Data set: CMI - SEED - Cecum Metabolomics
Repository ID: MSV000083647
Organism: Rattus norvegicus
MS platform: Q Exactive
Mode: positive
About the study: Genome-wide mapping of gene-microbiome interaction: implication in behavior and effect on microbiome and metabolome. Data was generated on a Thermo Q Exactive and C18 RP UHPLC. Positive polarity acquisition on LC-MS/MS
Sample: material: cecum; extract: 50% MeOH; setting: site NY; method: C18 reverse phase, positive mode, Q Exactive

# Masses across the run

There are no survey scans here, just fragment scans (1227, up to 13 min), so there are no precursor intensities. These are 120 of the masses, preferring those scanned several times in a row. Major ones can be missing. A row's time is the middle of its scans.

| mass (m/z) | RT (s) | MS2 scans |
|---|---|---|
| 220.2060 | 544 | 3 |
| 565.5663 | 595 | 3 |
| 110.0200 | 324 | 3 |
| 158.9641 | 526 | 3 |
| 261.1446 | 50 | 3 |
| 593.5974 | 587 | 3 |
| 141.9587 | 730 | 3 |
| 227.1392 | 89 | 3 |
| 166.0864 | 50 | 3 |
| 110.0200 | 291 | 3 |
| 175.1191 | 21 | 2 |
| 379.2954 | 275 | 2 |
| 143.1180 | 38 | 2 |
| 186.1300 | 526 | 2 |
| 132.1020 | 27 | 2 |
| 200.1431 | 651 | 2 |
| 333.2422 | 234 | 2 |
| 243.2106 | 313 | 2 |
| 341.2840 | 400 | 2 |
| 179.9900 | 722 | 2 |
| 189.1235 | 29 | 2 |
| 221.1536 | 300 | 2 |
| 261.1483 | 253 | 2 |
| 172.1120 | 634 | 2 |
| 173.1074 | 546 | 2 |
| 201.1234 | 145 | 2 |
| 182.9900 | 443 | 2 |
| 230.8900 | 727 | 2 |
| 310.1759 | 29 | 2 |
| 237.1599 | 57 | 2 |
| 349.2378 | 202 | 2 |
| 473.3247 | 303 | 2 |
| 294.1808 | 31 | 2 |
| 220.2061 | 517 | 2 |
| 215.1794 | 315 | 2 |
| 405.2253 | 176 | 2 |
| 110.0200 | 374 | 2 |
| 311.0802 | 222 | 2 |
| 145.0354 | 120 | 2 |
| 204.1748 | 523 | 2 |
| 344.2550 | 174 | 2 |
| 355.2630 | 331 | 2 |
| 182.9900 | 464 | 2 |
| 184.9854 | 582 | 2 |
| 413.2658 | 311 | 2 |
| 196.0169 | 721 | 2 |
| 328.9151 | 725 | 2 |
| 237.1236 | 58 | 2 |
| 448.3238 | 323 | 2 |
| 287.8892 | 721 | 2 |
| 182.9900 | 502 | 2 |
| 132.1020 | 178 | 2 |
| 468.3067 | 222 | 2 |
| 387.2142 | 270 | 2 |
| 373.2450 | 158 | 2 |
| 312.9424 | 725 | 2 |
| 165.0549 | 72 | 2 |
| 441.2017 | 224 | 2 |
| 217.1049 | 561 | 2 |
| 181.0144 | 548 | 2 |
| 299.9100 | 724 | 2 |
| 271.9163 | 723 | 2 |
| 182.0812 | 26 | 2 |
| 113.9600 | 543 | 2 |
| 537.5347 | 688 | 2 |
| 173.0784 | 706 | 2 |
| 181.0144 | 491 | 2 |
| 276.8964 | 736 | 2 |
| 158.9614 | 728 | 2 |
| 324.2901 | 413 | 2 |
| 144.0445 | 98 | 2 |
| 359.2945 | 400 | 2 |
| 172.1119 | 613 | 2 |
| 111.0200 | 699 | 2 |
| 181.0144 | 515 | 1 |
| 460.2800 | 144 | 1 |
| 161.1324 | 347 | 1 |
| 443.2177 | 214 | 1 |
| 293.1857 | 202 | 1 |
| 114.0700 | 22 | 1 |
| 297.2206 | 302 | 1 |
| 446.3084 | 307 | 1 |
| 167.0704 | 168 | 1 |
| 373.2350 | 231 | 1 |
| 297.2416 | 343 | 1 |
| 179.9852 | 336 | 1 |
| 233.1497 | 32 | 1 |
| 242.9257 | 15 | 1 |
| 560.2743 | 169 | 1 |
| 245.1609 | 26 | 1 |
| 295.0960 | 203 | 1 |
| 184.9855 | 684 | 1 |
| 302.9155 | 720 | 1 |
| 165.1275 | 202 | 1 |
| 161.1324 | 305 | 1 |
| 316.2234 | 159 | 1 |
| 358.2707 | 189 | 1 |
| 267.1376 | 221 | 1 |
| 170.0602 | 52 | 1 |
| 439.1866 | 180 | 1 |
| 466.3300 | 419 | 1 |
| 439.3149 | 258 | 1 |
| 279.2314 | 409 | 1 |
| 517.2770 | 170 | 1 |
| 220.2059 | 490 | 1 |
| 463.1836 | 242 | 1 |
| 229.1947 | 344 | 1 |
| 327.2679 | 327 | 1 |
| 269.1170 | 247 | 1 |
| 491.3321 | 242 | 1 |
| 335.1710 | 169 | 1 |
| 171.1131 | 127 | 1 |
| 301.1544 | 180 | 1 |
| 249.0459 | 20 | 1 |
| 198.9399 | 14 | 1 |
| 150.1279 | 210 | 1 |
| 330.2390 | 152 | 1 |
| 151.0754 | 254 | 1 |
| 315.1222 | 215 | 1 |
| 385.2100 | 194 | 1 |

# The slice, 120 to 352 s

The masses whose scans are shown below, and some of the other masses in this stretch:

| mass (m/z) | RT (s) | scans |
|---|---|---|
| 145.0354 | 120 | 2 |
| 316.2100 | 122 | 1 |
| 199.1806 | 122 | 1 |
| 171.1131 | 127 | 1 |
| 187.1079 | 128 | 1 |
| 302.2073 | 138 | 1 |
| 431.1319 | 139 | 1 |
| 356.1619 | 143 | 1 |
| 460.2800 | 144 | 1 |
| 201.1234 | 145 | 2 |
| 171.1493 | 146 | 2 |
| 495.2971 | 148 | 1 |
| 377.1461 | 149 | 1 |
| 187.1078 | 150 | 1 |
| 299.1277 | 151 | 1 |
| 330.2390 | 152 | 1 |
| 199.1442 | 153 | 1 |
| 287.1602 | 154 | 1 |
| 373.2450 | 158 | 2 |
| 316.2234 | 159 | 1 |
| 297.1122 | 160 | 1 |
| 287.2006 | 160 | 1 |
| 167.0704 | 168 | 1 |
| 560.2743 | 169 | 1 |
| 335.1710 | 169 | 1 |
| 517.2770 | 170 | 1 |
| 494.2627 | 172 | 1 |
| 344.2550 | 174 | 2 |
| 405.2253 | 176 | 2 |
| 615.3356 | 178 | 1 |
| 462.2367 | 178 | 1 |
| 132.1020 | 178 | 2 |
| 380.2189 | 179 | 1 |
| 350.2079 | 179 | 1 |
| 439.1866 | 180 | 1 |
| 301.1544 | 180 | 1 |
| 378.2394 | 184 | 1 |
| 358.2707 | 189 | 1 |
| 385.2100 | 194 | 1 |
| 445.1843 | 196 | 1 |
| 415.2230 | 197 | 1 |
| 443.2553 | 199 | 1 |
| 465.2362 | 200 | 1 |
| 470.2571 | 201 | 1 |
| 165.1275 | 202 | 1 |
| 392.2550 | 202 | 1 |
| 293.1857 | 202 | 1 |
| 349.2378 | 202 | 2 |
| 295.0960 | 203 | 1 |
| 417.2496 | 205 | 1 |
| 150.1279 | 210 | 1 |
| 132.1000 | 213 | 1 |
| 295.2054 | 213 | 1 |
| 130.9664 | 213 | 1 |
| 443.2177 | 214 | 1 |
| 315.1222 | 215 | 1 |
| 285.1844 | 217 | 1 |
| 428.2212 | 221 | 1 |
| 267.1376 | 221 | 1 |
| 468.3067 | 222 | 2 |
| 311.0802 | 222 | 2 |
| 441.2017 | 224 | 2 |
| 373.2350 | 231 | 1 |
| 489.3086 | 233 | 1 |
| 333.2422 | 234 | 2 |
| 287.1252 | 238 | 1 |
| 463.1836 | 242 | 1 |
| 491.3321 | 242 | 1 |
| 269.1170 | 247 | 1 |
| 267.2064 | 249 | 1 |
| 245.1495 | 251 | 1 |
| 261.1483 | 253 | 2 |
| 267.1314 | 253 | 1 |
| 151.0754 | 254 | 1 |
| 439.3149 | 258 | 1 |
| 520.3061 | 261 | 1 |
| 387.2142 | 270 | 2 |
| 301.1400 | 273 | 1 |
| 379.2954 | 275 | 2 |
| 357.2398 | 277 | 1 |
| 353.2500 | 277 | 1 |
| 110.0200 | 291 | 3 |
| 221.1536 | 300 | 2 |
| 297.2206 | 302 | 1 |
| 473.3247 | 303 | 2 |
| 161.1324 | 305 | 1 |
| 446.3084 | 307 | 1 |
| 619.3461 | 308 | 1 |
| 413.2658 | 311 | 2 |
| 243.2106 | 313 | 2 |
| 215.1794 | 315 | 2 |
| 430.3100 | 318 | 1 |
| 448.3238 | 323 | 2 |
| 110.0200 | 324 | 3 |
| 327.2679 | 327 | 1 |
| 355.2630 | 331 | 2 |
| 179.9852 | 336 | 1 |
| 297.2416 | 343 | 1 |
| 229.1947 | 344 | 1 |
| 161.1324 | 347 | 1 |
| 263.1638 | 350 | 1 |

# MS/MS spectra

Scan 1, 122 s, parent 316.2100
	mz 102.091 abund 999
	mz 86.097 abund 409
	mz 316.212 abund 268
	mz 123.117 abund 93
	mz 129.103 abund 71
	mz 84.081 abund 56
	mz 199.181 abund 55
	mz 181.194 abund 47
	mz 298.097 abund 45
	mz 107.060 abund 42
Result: Ion C16H30NO5+, likely [M+H]+ of C16H29NO5; structure open. Confidence 0.92.
Peak assignments: 84.081 C5H10N+ | 86.097 C5H12N+ | 102.091 C5H12NO+ | 123.117 C9H15+ | 181.194 C13H25+ | 316.212 precursor
Chance of each structure for C16H29NO5 [M+H]+: COC(=O)CCC(=O)OCCN1C(C)(C)CC(O)CC1(C)C (0.10) | CC1(C)CC(OC(=O)CCCC(=O)O)CC(C)(C)N1CCO (in silico) (0.04) | COC(=O)CCC(=O)OC1CC(C)(C)N(CCO)C(C)(C)C1 (in silico) (0.04) | other (0.82)

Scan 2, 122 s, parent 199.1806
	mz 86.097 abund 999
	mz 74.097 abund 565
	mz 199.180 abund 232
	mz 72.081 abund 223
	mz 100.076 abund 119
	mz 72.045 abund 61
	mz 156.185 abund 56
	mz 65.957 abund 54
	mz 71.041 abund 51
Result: Composition C11H23N2O+; not identified further. Confidence 0.94.
Peak assignments: 72.045 C3H6NO+ | 72.081 C4H10N+ | 74.097 C4H12N+ | 86.097 C5H12N+ | 100.076 C5H10NO+ (C6H13N lost) | 199.180 precursor

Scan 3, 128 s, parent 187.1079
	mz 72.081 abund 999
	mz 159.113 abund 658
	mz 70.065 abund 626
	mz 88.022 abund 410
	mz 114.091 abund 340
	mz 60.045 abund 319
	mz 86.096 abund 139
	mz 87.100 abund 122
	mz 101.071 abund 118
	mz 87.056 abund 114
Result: Composition C8H15N2O3+; not identified further. Confidence 0.99. Class: Carboxylic acids and derivatives.
Peak assignments: 60.045 C2H6NO+ | 70.065 C4H8N+ | 72.081 C4H10N+ | 86.096 C5H12N+ | 87.056 C3H7N2O+ | 101.071 C4H9N2O+ (C4H6O2 lost) | 114.091 C6H12NO+ (C2H3NO2 lost) | 159.113 C7H15N2O2+ (CO lost)
Chance of each structure for C8H14N2O3 [M+H]+: 3-(hydroxymethyl)-6-propan-2-ylpiperazine-2,5-dione, CC(C)C1NC(=O)C(CO)NC1=O (0.38) | other (0.62)

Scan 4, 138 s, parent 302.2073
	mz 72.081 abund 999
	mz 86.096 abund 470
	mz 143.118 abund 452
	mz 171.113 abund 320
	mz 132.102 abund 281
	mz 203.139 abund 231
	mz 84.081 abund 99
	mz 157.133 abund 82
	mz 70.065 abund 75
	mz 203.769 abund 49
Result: Ion C14H28N3O4+, likely [M+H]+ of C14H27N3O4; structure open. Confidence 0.97.
Peak assignments: 70.065 C4H8N+ | 72.081 C4H10N+ | 84.081 C5H10N+ | 86.096 C5H12N+ | 132.102 C6H14NO2+ | 143.118 C7H15N2O+ | 157.133 C8H17N2O+ | 171.113 C8H15N2O2+ | 203.139 C9H19N2O3+ (C5H9NO lost)
Chance of each structure for C14H27N3O4 [M+H]+: Ala-Val-Ile, CCC(C)C(NC(=O)C(NC(=O)C(C)N)C(C)C)C(=O)O (0.17) | Ala-Val-Leu, CC(C)CC(NC(=O)C(NC(=O)C(C)N)C(C)C)C(=O)O (0.12) | other (0.71)

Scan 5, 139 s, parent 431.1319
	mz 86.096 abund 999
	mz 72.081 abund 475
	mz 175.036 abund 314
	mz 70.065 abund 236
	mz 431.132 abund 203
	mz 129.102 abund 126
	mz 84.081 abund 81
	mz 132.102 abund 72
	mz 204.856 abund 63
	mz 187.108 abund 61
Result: By mass alone: 132.102 C6H14NO2+, 129.102 C6H13N2O+, 86.096 C5H12N+, 84.081 C5H10N+, 72.081 C4H10N+, 70.065 C4H8N+. Formula: undetermined. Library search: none.

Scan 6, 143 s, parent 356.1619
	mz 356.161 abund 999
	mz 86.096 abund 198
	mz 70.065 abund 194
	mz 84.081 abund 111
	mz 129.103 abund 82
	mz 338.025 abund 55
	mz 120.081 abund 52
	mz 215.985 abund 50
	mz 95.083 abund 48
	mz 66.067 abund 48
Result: By mass alone: 129.103 C6H13N2O+, 120.081 C8H10N+, 86.096 C5H12N+, 84.081 C5H10N+, 70.065 C4H8N+. Formula: undetermined. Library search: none.

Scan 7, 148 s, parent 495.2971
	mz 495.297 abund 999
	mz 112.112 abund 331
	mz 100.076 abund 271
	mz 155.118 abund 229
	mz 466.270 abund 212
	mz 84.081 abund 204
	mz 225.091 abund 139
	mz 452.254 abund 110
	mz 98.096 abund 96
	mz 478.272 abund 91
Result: Ion C28H39N4O4+, likely [M+H]+ of C28H38N4O4; structure open. Confidence 0.96. Class: Macrolactams.
Peak assignments: 84.081 C5H10N+ | 98.096 C6H12N+ | 100.076 C5H10NO+ | 112.112 C7H14N+ | 155.118 C8H15N2O+ | 225.091 C15H13O2+ | 452.254 C26H34N3O4+ (C2H5N lost) | 466.270 C27H36N3O4+ (CH3N lost) | 478.272 C28H36N3O4+ (NH3 lost) | 495.297 precursor
Chance of each structure for C28H38N4O4 [M+H]+: O=C1CC2NCCCNCCCCN(CCCN1)C(=O)CCc1ccc(O)c(c1)Oc1ccc2cc1 (in silico) (0.17) | O=C1CC2NCCCNCCCCN(CCCN1)C(=O)C(Cc1ccc(O)cc1)c1cc2ccc1O (in silico) (0.03) | other (0.80)

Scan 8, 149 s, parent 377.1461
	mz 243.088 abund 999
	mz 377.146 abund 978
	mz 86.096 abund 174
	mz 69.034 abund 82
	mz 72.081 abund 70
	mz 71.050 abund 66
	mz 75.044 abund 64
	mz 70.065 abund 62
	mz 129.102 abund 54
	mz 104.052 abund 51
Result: Tentative: Riboflavin (C17H20N4O6, [M+H]+), Cc1cc2nc3c(=O)[nH]c(=O)nc-3n(CC(O)C(O)C(O)CO)c2cc1C, or a close isomer.
Peak assignments: 69.034 C4H5O+ | 71.050 C4H7O+ | 75.044 C3H7O2+ | 243.088 C12H11N4O2+ | 377.146 precursor

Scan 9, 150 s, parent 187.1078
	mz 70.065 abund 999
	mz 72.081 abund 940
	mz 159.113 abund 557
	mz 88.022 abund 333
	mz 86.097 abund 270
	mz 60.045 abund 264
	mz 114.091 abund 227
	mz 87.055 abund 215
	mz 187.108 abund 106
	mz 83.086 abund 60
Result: Composition C8H15N2O3+; not identified further. Confidence 0.99. Class: Carboxylic acids and derivatives.
Peak assignments: 60.045 C2H6NO+ | 70.065 C4H8N+ | 72.081 C4H10N+ | 83.086 C6H11+ | 86.097 C5H12N+ | 87.055 C3H7N2O+ | 114.091 C6H12NO+ (C2H3NO2 lost) | 159.113 C7H15N2O2+ (CO lost) | 187.108 precursor
Chance of each structure for C8H14N2O3 [M+H]+: 3-(hydroxymethyl)-6-propan-2-ylpiperazine-2,5-dione, CC(C)C1NC(=O)C(CO)NC1=O (0.38) | other (0.62)

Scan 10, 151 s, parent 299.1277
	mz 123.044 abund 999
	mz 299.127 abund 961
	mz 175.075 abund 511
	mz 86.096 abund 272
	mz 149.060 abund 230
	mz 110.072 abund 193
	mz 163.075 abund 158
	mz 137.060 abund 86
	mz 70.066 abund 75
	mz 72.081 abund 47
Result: By mass alone: 123.044 C7H7O2+, 86.096 C5H12N+, 70.066 C4H8N+. Formula: undetermined. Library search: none.

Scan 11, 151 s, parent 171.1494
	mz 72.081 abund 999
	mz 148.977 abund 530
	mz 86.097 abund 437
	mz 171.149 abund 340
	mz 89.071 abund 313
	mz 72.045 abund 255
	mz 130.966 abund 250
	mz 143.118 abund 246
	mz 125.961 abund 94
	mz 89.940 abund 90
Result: Ion C9H19N2O+, likely [M+H]+ of C9H18N2O; structure open. Confidence 0.95.
Peak assignments: 72.045 C3H6NO+ (C6H13N lost) | 72.081 C4H10N+ (C5H9NO lost) | 86.097 C5H12N+ (C4H7NO lost) | 89.071 C3H9N2O+ (C6H10 lost) | 143.118 C7H15N2O+ (C2H4 lost) | 171.149 precursor
Chance of each structure for C9H18N2O [M+H]+: 3-Cyclohexyl-1,1-dimethylurea, CN(C)C(=O)NC1CCCCC1 (0.12) | other (0.88)

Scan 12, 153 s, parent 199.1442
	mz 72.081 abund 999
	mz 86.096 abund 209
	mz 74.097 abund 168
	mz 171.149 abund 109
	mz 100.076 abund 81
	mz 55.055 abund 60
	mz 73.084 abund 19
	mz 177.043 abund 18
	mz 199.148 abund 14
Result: Composition C10H19N2O2+; not identified further. Confidence 1.00.
Peak assignments: 55.055 C4H7+ | 72.081 C4H10N+ | 74.097 C4H12N+ | 86.096 C5H12N+ | 100.076 C5H10NO+ (C5H9NO lost) | 171.149 C9H19N2O+ (CO lost)

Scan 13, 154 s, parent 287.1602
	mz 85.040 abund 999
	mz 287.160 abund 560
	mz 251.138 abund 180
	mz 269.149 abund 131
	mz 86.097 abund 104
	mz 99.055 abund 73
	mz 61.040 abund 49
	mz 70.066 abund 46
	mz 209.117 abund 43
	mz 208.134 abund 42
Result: Ion C13H23N2O5+, likely [M+H]+ of C13H22N2O5; structure open. Confidence 0.82.
Peak assignments: 70.066 C4H8N+ | 85.040 C3H5N2O+ | 86.097 C5H12N+ | 99.055 C4H7N2O+ | 208.134 C12H18NO2+ (CH5NO3 lost) | 209.117 C12H17O3+ (CH6N2O2 lost) | 251.138 C13H19N2O3+ (2 H2O lost) | 269.149 C13H21N2O4+ (H2O lost) | 287.160 precursor
Chance of each structure for C13H22N2O5 [M+H]+: O=C(O)CCCCCCCC(C(=O)O)C1CNC(=O)N1 (in silico) (0.13) | other (0.87)

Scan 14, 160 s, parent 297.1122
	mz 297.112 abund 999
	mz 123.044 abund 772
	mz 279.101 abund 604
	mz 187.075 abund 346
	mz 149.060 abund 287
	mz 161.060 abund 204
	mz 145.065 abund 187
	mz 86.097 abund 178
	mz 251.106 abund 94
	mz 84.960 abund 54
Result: Precursor loses H2O to 279.101, CH2O2 to 251.106. By mass alone: 86.097 C5H12N+. Formula: undetermined. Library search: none.

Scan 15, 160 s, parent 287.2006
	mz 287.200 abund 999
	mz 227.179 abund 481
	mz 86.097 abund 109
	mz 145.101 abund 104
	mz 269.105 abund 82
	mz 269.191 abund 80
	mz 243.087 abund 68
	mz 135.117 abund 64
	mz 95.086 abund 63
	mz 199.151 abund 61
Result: Precursor loses H2O to 269.191, C2H4O2 to 227.179. By mass alone: 145.101 C11H13+, 135.117 C10H15+, 95.086 C7H11+, 86.097 C5H12N+. Formula: undetermined. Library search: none.

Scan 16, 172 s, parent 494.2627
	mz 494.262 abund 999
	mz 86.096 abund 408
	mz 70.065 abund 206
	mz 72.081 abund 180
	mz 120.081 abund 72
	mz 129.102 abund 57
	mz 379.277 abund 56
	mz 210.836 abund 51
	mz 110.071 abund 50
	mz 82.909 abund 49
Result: By mass alone: 120.081 C8H10N+, 110.071 C5H8N3+, 86.096 C5H12N+, 72.081 C4H10N+, 70.065 C4H8N+. Formula: undetermined. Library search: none.

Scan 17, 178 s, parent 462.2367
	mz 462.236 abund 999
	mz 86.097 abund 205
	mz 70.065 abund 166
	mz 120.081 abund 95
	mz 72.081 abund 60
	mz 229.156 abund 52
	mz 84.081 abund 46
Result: Tentative composition C22H37KN3O5+. This ion alone may not settle the call. Confidence 0.60.
Peak assignments: 70.065 C4H8N+ | 72.081 C4H10N+ | 84.081 C5H10N+ | 86.097 C5H12N+ | 120.081 C8H10N+ | 229.156 C14H19N3+• | 462.236 precursor

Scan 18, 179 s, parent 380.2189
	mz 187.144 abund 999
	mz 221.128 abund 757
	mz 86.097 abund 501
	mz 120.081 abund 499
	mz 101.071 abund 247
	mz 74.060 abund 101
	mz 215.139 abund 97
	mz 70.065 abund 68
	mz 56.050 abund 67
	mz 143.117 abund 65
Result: Ion C19H30N3O5+, likely [M+H]+ of C19H29N3O5; structure open. Confidence 0.98.
Peak assignments: 56.050 C3H6N+ | 70.065 C4H8N+ | 74.060 C3H8NO+ | 86.097 C5H12N+ | 101.071 C4H9N2O+ | 120.081 C8H10N+ | 143.117 C7H15N2O+ | 187.144 C9H19N2O2+ | 215.139 C10H19N2O3+ | 221.128 C12H17N2O2+
Chance of each structure for C19H29N3O5 [M+H]+: Thr-Phe-Ile, CCC(C)C(NC(=O)C(Cc1ccccc1)NC(=O)C(N)C(C)O)C(=O)O (0.16) | Thr-Phe-Leu, CC(C)CC(NC(=O)C(Cc1ccccc1)NC(=O)C(N)C(C)O)C(=O)O (0.05) | other (0.79)

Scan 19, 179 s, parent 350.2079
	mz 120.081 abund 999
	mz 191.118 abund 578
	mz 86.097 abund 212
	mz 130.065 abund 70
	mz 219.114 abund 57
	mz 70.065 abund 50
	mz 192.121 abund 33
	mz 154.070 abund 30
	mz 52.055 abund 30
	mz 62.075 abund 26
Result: Ion C18H28N3O4+, likely [M+H]+ of C18H27N3O4; structure open. Confidence 0.97.
Peak assignments: 70.065 C4H8N+ | 86.097 C5H12N+ | 120.081 C8H10N+ | 130.065 C9H8N+ | 191.118 C11H15N2O+ | 219.114 C12H15N2O2+
Chance of each structure for C18H27N3O4 [M+H]+: Ala-Phe-Leu, CC(C)CC(NC(=O)C(Cc1ccccc1)NC(=O)C(C)N)C(=O)O (0.16) | Ala-Phe-Ile, CCC(C)C(NC(=O)C(Cc1ccccc1)NC(=O)C(C)N)C(=O)O (0.12) | other (0.72)

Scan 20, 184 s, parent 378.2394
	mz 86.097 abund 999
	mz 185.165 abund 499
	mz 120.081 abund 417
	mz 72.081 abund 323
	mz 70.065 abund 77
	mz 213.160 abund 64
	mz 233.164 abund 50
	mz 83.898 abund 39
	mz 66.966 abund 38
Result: Ion C20H32N3O4+, likely [M+H]+ of C20H31N3O4; structure open. Confidence 0.99.
Peak assignments: 70.065 C4H8N+ | 72.081 C4H10N+ | 86.097 C5H12N+ | 120.081 C8H10N+ | 185.165 C10H21N2O+ | 213.160 C11H21N2O2+ | 233.164 C14H21N2O+
Chance of each structure for C20H31N3O4 [M+H]+: Val-Leu-Phe, CC(C)CC(NC(=O)C(N)C(C)C)C(=O)NC(Cc1ccccc1)C(=O)O (0.19) | Val-Ile-Phe, CCC(C)C(NC(=O)C(N)C(C)C)C(=O)NC(Cc1ccccc1)C(=O)O (0.08) | other (0.73)

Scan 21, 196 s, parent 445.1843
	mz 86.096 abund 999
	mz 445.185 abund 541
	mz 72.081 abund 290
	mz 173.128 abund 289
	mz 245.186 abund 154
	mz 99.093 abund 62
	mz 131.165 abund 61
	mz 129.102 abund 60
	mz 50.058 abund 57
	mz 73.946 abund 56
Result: By mass alone: 86.096 C5H12N+, 72.081 C4H10N+. Formula: undetermined. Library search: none.

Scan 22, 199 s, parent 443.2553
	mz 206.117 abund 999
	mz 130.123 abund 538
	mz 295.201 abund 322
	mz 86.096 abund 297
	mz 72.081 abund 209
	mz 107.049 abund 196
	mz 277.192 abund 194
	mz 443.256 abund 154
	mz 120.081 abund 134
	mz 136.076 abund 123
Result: By mass alone: 136.076 C8H10NO+, 130.123 C7H16NO+, 120.081 C8H10N+, 107.049 C7H7O+, 86.096 C5H12N+, 72.081 C4H10N+. Candidate ion formulas, none certain: C25H35N2O5+, score 0.21. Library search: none.

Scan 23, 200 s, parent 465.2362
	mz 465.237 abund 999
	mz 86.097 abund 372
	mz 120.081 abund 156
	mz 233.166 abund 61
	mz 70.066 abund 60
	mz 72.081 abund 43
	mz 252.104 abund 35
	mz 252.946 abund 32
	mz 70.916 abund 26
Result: By mass alone: 120.081 C8H10N+, 86.097 C5H12N+, 72.081 C4H10N+, 70.066 C4H8N+. Formula: undetermined. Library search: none.

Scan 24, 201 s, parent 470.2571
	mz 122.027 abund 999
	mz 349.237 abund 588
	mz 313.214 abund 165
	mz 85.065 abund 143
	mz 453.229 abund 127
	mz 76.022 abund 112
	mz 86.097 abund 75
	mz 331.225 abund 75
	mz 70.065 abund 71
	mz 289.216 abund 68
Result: Tentative composition C24H40NO6S+. Confidence 0.79.
Peak assignments: 70.065 C4H8N+ | 76.022 C2H6NS+ | 85.065 C5H9O+ | 86.097 C5H12N+ | 122.027 C3H8NO2S+ | 289.216 C19H29O2+ | 331.225 C21H31O3+ | 349.237 C21H33O4+ | 453.229 C24H37O6S+ (NH3 lost)

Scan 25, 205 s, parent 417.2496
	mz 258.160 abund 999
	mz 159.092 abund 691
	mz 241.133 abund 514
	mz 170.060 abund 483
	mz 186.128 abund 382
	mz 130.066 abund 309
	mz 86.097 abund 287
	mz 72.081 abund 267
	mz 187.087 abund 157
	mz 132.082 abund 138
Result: [M+H]+ of C22H32N4O4; a weak lead is CCC(C)C(NC(=O)C(NC(=O)C(N)Cc1c[nH]c2ccccc12)C(C)C)C(=O)O or something close to it. Confidence 0.52.
Peak assignments: 72.081 C4H10N+ | 86.097 C5H12N+ | 130.066 C9H8N+ | 132.082 C9H10N+ | 159.092 C10H11N2+ | 170.060 C11H8NO+ | 186.128 C13H16N+ | 187.087 C11H11N2O+ | 241.133 C15H17N2O+ | 258.160 C15H20N3O+
Chance of each structure for C22H32N4O4 [M+H]+: CCC(C)C(NC(=O)C(NC(=O)C(N)Cc1c[nH]c2ccccc12)C(C)C)C(=O)O (0.37) | CC(C)CC(NC(=O)C(NC(=O)C(N)Cc1c[nH]c2ccccc12)C(C)C)C(=O)O (0.17) | other (0.46)

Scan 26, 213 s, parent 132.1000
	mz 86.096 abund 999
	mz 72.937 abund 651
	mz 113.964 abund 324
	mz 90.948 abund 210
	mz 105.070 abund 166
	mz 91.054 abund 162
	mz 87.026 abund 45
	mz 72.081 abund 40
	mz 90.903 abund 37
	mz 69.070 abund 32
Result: Ion C6H14NO2+, likely [M+H]+ of C6H13NO2; structure open. Much of the strong signal is not assigned to this ion.

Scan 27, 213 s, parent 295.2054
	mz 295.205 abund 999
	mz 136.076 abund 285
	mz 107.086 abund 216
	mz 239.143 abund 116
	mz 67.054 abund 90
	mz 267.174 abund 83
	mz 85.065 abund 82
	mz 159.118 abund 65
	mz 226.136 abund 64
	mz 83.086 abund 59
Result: Tentative composition C21H27O+. This scan alone may not settle the call. Confidence 0.84.
Peak assignments: 67.054 C5H7+ | 83.086 C6H11+ | 85.065 C5H9O+ | 107.086 C8H11+ | 159.118 C12H15+ | 226.136 C16H18O+• | 239.143 C17H19O+ (C4H8 lost) | 267.174 C19H23O+ (C2H4 lost) | 295.205 precursor
Chance of each structure for C21H26O [M+H]+: CC(=O)C1CCC2C3CCc4cc(C)ccc4C3=CCC12C (0.06) | OC12CCCC3C4C5=CC67CCCC6(C=C(CCC5)C41)C2C37 (0.04) | CC(=O)C1CCC2c3cc4c(c(C)c3CCC12C)C=CCC4 (0.03) | other (0.87)

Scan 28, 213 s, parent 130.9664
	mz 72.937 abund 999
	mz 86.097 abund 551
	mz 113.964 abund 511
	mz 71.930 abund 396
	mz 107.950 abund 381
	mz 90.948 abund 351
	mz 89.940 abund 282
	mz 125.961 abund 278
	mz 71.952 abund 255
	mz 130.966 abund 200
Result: Reads as iron adduct ion (FeC2H5NO2+). Confidence 0.97.

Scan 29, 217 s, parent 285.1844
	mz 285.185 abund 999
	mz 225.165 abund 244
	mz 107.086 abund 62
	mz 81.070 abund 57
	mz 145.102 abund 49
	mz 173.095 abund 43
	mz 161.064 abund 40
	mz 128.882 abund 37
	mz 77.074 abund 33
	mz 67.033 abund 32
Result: Tentative composition C19H25O2+. Confidence 0.90.
Peak assignments: 81.070 C6H9+ | 107.086 C8H11+ | 145.102 C11H13+ | 173.095 C12H13O+ | 225.165 C17H21+ (C2H4O2 lost) | 285.185 precursor

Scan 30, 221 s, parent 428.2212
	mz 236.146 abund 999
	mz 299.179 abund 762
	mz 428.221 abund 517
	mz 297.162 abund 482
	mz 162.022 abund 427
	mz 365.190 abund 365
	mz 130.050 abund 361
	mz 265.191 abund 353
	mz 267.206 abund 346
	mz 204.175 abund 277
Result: Tentative composition C20H34N3O5S+. Confidence 0.64.
Peak assignments: 130.050 C5H8NO3+ | 162.022 C5H8NO3S+ | 204.175 C14H22N+ | 236.146 C14H22NS+ | 265.191 C15H25N2O2+ | 267.206 C15H27N2O2+ | 297.162 C15H25N2O2S+ | 299.179 C15H27N2O2S+ | 365.190 C19H29N2O3S+ (CH5NO2 lost) | 428.221 precursor

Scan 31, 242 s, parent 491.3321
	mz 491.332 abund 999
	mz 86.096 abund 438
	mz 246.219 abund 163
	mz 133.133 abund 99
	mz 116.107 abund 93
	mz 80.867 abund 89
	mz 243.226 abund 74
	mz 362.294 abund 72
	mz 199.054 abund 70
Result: By mass alone: 133.133 C6H17N2O+, 86.096 C5H12N+. Candidate ion formulas, none certain: C24H47N2O8+, score 0.17. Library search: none.

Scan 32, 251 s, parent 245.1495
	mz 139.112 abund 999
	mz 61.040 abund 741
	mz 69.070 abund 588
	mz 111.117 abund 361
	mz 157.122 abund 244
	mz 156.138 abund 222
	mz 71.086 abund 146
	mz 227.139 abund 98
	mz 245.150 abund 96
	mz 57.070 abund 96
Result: Tentatively 2-(carbamoylcarbamoyl)-2-ethyl-3-methylhexanoic acid, CCCC(C)C(CC)(C(=O)O)C(=O)NC(N)=O (C11H20N2O4, [M+H]+). Confidence 0.67.
Peak assignments: 57.070 C4H9+ | 69.070 C5H9+ | 71.086 C5H11+ | 111.117 C8H15+ | 139.112 C9H15O+ | 156.138 C9H18NO+ (C2H3NO3 lost) | 157.122 C9H17O2+ (C2H4N2O2 lost) | 227.139 C11H19N2O3+ (H2O lost) | 245.150 precursor
Chance of each structure for C11H20N2O4 [M+H]+: 2-(carbamoylcarbamoyl)-2-ethyl-3-methylhexanoic acid, CCCC(C)C(CC)(C(=O)O)C(=O)NC(N)=O (0.67) | other (0.33)

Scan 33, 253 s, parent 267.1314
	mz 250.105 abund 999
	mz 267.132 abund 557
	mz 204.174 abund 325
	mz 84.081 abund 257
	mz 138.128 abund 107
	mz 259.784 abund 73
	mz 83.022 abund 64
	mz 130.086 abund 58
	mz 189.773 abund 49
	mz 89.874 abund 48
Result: Appears at about the same time as scan 32, and the two masses fit one molecule, C11H20N2O4, as [M+H]+ there and [M+Na]+ here. The ion is then C11H20N2NaO4+.
Peak assignments: 84.081 C5H10N+ | 130.086 C6H12NO2+ | 138.128 C9H16N+ | 250.105 C11H17NNaO4+ (NH3 lost) | 267.132 precursor
Chance of each structure for C11H20N2O4 [M+Na]+: 10-(carbamoylamino)-10-oxodecanoic acid, NC(=O)NC(=O)CCCCCCCCC(=O)O (0.07) | 2-(carbamoylcarbamoyl)-2-ethyl-3-methylhexanoic acid, CCCC(C)C(CC)(C(=O)O)C(=O)NC(N)=O (0.04) | other (0.89)

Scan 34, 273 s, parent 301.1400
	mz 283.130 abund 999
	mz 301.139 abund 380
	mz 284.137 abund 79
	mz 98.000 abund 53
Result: Tentative composition C16H22NaO4+. Confidence 0.54.
Peak assignments: 283.130 C16H20NaO3+ (H2O lost) | 301.139 precursor

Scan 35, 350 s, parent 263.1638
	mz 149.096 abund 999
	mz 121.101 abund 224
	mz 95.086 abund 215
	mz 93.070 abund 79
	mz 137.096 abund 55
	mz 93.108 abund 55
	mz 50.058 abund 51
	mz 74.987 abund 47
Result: Ion C16H23O3+, likely [M+H]+ of C16H22O3; structure open. Confidence 0.77.
Peak assignments: 93.070 C7H9+ | 95.086 C7H11+ | 121.101 C9H13+ | 137.096 C9H13O+ | 149.096 C10H13O+
Chance of each structure for C16H22O3 [M+H]+: Cc1cc(C)c2c(c1C)OC(C)(CCC(=O)O)CC2 (in silico) (0.06) | CC(=CCc1c(O)cc(C)c(C)c1C)CCC(=O)O (0.05) | other (0.89)

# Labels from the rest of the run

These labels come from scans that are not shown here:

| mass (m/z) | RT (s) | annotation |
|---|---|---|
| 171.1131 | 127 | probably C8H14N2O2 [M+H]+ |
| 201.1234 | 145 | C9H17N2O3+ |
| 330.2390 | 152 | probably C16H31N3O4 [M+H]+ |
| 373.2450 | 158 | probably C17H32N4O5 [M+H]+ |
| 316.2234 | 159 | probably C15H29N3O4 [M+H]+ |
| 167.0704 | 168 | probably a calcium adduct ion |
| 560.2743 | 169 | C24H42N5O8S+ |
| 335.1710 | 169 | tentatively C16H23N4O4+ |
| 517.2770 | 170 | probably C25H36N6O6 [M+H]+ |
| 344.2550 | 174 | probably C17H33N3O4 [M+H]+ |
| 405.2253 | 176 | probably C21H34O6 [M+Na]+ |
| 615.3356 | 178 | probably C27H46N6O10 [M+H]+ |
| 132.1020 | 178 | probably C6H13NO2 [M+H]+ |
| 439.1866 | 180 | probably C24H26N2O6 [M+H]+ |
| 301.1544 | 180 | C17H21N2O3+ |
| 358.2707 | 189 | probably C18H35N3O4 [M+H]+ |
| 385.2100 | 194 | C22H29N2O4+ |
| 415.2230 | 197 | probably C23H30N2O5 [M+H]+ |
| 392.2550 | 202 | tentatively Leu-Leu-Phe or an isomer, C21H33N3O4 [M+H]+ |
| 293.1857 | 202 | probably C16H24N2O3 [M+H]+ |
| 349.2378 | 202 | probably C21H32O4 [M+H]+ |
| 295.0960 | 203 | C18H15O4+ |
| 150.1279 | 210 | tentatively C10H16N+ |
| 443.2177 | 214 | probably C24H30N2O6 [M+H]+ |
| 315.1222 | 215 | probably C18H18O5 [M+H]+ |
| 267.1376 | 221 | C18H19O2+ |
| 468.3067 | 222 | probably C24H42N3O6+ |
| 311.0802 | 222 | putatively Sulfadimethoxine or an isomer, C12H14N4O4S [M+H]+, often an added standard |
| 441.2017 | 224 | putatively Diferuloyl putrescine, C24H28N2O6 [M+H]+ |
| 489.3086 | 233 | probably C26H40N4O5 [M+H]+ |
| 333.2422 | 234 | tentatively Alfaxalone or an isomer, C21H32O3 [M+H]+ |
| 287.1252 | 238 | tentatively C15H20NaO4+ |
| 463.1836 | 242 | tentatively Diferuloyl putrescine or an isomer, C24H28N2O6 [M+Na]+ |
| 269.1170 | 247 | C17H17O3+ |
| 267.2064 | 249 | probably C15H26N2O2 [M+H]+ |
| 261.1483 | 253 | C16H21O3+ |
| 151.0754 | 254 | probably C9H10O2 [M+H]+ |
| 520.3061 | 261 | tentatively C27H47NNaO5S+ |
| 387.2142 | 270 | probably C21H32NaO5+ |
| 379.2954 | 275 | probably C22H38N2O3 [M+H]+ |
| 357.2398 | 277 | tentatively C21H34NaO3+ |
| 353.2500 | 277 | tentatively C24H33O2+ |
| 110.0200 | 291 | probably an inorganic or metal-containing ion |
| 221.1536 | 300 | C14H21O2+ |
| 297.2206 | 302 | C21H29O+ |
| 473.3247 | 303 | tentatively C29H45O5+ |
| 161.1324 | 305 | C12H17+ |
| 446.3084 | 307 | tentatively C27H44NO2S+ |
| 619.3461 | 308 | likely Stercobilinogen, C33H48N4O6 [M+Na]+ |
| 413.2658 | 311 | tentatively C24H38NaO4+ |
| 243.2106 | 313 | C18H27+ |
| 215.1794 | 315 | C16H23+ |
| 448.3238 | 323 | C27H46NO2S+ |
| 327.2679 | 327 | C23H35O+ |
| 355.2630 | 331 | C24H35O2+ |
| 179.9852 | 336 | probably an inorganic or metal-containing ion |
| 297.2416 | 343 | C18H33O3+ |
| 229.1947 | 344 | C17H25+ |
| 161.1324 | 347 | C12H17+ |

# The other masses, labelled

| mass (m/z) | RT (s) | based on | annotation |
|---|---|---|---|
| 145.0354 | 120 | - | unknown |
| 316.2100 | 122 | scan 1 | probably C16H29NO5 [M+H]+ |
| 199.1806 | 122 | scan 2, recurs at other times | C11H23N2O+ (perhaps background, or a peak's tail) |
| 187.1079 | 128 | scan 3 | C8H15N2O3+ |
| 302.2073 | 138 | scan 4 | probably C14H27N3O4 [M+H]+ |
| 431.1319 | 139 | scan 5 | unknown |
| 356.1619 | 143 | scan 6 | unknown |
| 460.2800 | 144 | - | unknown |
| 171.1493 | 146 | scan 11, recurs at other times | probably C9H18N2O [M+H]+ (perhaps background, or a peak's tail) |
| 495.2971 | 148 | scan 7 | probably C28H38N4O4 [M+H]+ |
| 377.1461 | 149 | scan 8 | tentatively Riboflavin or an isomer, C17H20N4O6 [M+H]+ |
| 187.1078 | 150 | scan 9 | C8H15N2O3+ |
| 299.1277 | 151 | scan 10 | unknown |
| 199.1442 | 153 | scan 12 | C10H19N2O2+ |
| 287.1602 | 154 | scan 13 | probably C13H22N2O5 [M+H]+ |
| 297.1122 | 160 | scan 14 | unknown |
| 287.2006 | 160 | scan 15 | unknown |
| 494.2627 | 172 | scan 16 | unknown |
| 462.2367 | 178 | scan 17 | tentatively C22H37KN3O5+ |
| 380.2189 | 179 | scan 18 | probably C19H29N3O5 [M+H]+ |
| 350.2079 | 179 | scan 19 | probably C18H27N3O4 [M+H]+ |
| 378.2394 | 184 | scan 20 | probably C20H31N3O4 [M+H]+ |
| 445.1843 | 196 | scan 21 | unknown |
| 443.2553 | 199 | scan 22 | unknown |
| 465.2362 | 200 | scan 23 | unknown |
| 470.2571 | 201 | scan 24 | tentatively C24H40NO6S+ |
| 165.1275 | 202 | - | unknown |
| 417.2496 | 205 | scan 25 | tentatively CCC(C)C(NC(=O)C(NC(=O)C(N)Cc1c[nH]c2ccccc12)C(C)C)C(=O)O or an isomer, C22H32N4O4 [M+H]+ |
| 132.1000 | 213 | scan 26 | probably C6H13NO2 [M+H]+ (the spectrum may be mixed) |
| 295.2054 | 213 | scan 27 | tentatively C21H27O+ |
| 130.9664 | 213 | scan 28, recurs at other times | probably an iron adduct ion (perhaps background, or a peak's tail) |
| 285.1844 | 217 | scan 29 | tentatively C19H25O2+ |
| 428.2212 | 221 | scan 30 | tentatively C20H34N3O5S+ |
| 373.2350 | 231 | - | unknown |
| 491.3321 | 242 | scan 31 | unknown |
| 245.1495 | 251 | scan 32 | tentatively 2-(carbamoylcarbamoyl)-2-ethyl-3-methylhexanoic acid, C11H20N2O4 [M+H]+ |
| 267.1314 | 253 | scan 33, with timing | probably [M+Na]+ of the molecule that gives 245.1495 (C11H20N2O4) |
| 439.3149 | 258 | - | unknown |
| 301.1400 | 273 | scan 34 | tentatively C16H22NaO4+ |
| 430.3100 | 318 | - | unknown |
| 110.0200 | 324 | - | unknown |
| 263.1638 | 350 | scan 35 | probably C16H22O3 [M+H]+ |

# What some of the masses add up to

- At 251 s, 2 masses probably come from one molecule, tentatively 2-(carbamoylcarbamoyl)-2-ethyl-3-methylhexanoic acid (C11H20N2O4): 245.1495 [M+H]+ and 267.1314 [M+Na]+.